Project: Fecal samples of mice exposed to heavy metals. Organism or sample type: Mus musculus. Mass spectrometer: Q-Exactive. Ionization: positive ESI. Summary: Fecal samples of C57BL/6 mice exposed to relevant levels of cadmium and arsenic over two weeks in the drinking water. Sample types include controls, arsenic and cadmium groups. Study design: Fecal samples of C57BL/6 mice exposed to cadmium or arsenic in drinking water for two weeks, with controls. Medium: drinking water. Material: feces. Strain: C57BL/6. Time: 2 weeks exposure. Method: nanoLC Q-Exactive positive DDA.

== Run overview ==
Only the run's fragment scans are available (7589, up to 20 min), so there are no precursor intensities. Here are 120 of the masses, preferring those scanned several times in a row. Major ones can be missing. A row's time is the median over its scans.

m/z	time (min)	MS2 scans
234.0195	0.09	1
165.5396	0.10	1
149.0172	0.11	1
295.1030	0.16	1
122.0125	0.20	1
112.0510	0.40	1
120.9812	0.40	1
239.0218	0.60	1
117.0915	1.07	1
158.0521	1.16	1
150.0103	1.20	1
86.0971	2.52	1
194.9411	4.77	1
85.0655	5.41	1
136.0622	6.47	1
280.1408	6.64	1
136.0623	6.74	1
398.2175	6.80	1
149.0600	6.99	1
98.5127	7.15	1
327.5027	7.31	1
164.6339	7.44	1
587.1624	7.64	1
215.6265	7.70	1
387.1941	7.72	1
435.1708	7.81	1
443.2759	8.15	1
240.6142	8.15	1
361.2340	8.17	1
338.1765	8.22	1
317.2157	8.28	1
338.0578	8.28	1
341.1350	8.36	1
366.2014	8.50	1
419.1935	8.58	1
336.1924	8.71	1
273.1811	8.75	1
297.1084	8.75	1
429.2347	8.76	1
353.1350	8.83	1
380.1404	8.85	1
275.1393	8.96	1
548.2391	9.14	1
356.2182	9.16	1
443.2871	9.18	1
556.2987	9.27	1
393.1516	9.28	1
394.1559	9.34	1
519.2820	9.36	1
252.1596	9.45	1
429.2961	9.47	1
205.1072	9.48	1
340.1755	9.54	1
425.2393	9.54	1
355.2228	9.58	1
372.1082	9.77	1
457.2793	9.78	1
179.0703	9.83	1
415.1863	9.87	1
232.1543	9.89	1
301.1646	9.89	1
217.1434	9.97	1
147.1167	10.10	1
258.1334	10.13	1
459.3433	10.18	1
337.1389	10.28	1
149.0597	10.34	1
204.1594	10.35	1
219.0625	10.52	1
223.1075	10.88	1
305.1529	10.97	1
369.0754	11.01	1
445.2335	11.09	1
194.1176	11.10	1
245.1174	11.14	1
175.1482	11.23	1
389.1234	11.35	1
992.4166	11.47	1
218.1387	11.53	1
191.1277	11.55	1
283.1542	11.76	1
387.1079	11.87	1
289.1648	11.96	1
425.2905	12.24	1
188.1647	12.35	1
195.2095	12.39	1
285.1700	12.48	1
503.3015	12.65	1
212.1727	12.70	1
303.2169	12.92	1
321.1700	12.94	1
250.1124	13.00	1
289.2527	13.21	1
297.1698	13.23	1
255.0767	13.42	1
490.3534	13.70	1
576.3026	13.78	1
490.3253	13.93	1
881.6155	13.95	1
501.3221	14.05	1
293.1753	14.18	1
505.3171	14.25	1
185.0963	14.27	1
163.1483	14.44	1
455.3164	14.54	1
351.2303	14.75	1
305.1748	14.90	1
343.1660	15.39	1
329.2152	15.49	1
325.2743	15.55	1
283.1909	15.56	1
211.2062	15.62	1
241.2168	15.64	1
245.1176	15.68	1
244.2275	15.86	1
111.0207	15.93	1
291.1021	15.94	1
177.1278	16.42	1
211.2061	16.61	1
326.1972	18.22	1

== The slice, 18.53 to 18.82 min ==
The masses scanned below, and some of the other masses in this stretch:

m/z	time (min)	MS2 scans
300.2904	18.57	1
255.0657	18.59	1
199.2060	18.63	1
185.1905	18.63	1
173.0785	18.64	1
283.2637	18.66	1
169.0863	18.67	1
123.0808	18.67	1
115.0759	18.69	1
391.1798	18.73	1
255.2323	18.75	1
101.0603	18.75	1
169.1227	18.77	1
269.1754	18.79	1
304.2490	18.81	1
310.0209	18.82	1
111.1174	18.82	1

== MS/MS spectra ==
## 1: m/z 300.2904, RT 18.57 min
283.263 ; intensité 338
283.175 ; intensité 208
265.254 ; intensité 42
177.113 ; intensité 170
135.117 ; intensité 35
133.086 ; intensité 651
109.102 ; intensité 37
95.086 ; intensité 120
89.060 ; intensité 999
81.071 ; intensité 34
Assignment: Ion formula C18H38NO2+; adduct and structure open. Estimated probability 1.00.
Peak formulas, by exact mass:
  95.086 C7H11+
  265.254 C18H33O+ loss of H2O + NH3
  283.263 C18H35O2+ loss of NH3

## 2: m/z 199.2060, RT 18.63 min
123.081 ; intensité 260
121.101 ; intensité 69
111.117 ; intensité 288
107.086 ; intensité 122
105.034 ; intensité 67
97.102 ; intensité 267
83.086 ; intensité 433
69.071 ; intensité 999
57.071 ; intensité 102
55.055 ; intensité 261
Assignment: Ion C13H27O+, likely [M+H]+ of C13H26O; structure open. Estimated probability 0.95.
Peak formulas, by exact mass:
  55.055 C4H7+
  57.071 C4H9+
  69.071 C5H9+
  83.086 C6H11+
  97.102 C7H13+
  111.117 C8H15+ loss of C5H12O

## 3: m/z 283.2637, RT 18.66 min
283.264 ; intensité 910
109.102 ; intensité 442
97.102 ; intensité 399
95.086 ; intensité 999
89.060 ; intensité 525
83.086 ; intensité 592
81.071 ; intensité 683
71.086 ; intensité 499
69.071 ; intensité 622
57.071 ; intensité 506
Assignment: Ion formula C18H35O2+; adduct and structure open. Estimated probability 1.00.
Peak formulas, by exact mass:
  57.071 C4H9+
  69.071 C5H9+
  71.086 C5H11+
  81.071 C6H9+
  83.086 C6H11+
  95.086 C7H11+
  97.102 C7H13+
  109.102 C8H13+
  283.264 C18H35O2+ precursor

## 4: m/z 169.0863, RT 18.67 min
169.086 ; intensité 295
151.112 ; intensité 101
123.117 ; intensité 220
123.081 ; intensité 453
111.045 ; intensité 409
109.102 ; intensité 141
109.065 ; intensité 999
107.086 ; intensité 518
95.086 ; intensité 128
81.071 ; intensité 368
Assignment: Ion formula C9H13O3+; adduct and structure open. Estimated probability 1.00.
Peak formulas, by exact mass:
  81.071 C6H9+ loss of C3H4O3
  95.086 C7H11+ loss of C2H2O3
  107.086 C8H11+ loss of CH2O3
  109.065 C7H9O+ loss of C2H4O2
  111.045 C6H7O2+ loss of C3H6O
  123.081 C8H11O+ loss of CH2O2
  169.086 C9H13O3+ precursor
Ranked candidates for C9H12O3 [M+H]+:
  3-methyl-2-(3-oxobutyl)-2H-furan-5-one, CC(=O)CCC1OC(=O)C=C1C 0.18
  Epoxyoxophorone, CC1(C)CC(=O)C2OC2(C)C1=O 0.04
  2-(3-oxobutyl)cyclopentane-1,3-dione, CC(=O)CCC1C(=O)CCC1=O 0.03
  CC(=O)CCC1=C(C)COC1=O (in silico) 0.03
  not listed 0.72

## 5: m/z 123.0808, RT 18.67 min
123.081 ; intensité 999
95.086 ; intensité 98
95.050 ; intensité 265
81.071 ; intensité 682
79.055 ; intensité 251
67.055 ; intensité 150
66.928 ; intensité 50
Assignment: Ion C8H11O+, likely [M+H]+ of C8H10O; structure open. Estimated probability 0.99.
Peak formulas, by exact mass:
  67.055 C5H7+ loss of C3H4O
  79.055 C6H7+ loss of C2H4O
  81.071 C6H9+ loss of C2H2O
  95.050 C6H7O+ loss of C2H4
  95.086 C7H11+ loss of CO
  123.081 C8H11O+ precursor
Ranked candidates for C8H10O [M+H]+:
  4-Ethylphenol, CCc1ccc(O)cc1 0.07
  1-Phenylethanol, CC(O)c1ccccc1 0.07
  2-Ethylphenol, CCc1ccccc1O 0.04
  2-Methylbenzyl alcohol, Cc1ccccc1CO 0.03
  not listed 0.79

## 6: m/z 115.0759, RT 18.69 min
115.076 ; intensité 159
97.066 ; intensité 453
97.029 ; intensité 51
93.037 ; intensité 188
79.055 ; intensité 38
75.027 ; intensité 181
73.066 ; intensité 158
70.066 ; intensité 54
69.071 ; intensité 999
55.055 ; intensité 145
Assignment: Ion C6H11O2+, likely [M+H]+ of C6H10O2; structure open. Estimated probability 0.98.
Peak formulas, by exact mass:
  55.055 C4H7+ loss of C2H4O2
  69.071 C5H9+ loss of CH2O2
  73.066 C4H9O+ loss of C2H2O
  97.066 C6H9O+ loss of H2O
  115.076 C6H11O2+ precursor
Ranked candidates for C6H10O2 [M+H]+:
  hex-4-enoic acid, CC=CCCC(=O)O 0.07
  4-methyl-4-pentenoic acid, C=C(C)CCC(=O)O 0.05
  Hexane-2,5-dione, CC(=O)CCC(C)=O 0.05
  not listed 0.83

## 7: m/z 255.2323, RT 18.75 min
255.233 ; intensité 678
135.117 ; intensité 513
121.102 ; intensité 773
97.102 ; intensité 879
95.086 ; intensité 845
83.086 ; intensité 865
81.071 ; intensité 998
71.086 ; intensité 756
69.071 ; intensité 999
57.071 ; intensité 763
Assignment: Ion formula C16H31O2+; adduct and structure open. Estimated probability 1.00.
Peak formulas, by exact mass:
  57.071 C4H9+
  69.071 C5H9+
  71.086 C5H11+
  81.071 C6H9+
  83.086 C6H11+
  95.086 C7H11+
  97.102 C7H13+
  121.102 C9H13+
  135.117 C10H15+
  255.233 C16H31O2+ precursor

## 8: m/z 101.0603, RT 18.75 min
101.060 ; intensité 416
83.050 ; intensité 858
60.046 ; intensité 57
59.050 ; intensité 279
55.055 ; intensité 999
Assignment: Ion C5H9O2+, likely [M+H]+ of C5H8O2; structure open. Estimated probability 0.95.
Peak formulas, by exact mass:
  55.055 C4H7+ loss of CH2O2
  59.050 C3H7O+ loss of C2H2O
  83.050 C5H7O+ loss of H2O
  101.060 C5H9O2+ precursor
Ranked candidates for C5H8O2 [M+H]+:
  5-valerolactone, O=C1CCCCO1 0.47
  pent-2-enoic acid, CCC=CC(=O)O 0.09
  4-ethyloxetan-2-one, CCC1CC(=O)O1 0.05
  not listed 0.39

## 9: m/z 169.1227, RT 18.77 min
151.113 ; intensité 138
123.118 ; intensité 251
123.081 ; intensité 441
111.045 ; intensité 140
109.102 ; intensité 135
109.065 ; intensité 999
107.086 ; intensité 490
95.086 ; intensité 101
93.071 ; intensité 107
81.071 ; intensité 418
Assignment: Ion formula C10H17O2+; adduct and structure open. Estimated probability 1.00.
Peak formulas, by exact mass:
  81.071 C6H9+ loss of C4H8O2
  93.071 C7H9+ loss of C3H8O2
  95.086 C7H11+ loss of C3H6O2
  107.086 C8H11+ loss of C2H6O2
  109.065 C7H9O+ loss of C3H8O
  109.102 C8H13+ loss of C2H4O2
  111.045 C6H7O2+ loss of C4H10
  123.081 C8H11O+ loss of C2H6O
  123.118 C9H15+ loss of CH2O2
  151.113 C10H15O+ loss of H2O

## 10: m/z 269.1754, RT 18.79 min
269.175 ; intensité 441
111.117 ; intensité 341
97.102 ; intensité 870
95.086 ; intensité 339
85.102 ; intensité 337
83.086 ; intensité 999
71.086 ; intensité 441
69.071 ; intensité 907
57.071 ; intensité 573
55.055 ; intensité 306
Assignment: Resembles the [M+H-H2O]+ spectrum of FA 13:1;O2 (m/z 227.1642); the precursor differs by +C2H2O. 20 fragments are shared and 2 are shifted. That gives C15H25O4+. The link is tentative.
Peak formulas, by exact mass:
  55.055 C4H7+
  57.071 C4H9+
  69.071 C5H9+
  71.086 C5H11+
  83.086 C6H11+
  85.102 C6H13+
  95.086 C7H11+
  97.102 C7H13+
  111.117 C8H15+
  269.175 C15H25O4+ precursor

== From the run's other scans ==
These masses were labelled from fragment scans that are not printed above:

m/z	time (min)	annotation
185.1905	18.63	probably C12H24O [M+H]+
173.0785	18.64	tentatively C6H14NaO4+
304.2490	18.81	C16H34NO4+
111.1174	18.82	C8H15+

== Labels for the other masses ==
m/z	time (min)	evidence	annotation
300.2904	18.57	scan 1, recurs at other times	C18H38NO2+ (perhaps background, or a peak's tail)
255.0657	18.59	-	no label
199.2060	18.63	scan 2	probably C13H26O [M+H]+
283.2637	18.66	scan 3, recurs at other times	C18H35O2+ (perhaps background, or a peak's tail)
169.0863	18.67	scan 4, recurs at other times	C9H13O3+ (perhaps background, or a peak's tail)
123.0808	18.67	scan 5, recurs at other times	probably C8H10O [M+H]+ (perhaps background, or a peak's tail)
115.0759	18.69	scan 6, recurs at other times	probably C6H10O2 [M+H]+ (perhaps background, or a peak's tail)
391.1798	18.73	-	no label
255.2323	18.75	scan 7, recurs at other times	C16H31O2+ (perhaps background, or a peak's tail)
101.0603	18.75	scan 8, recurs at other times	probably C5H8O2 [M+H]+ (perhaps background, or a peak's tail)
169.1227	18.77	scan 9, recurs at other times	C10H17O2+ (perhaps background, or a peak's tail)
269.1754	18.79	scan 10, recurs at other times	C15H25O4+ (perhaps background, or a peak's tail)
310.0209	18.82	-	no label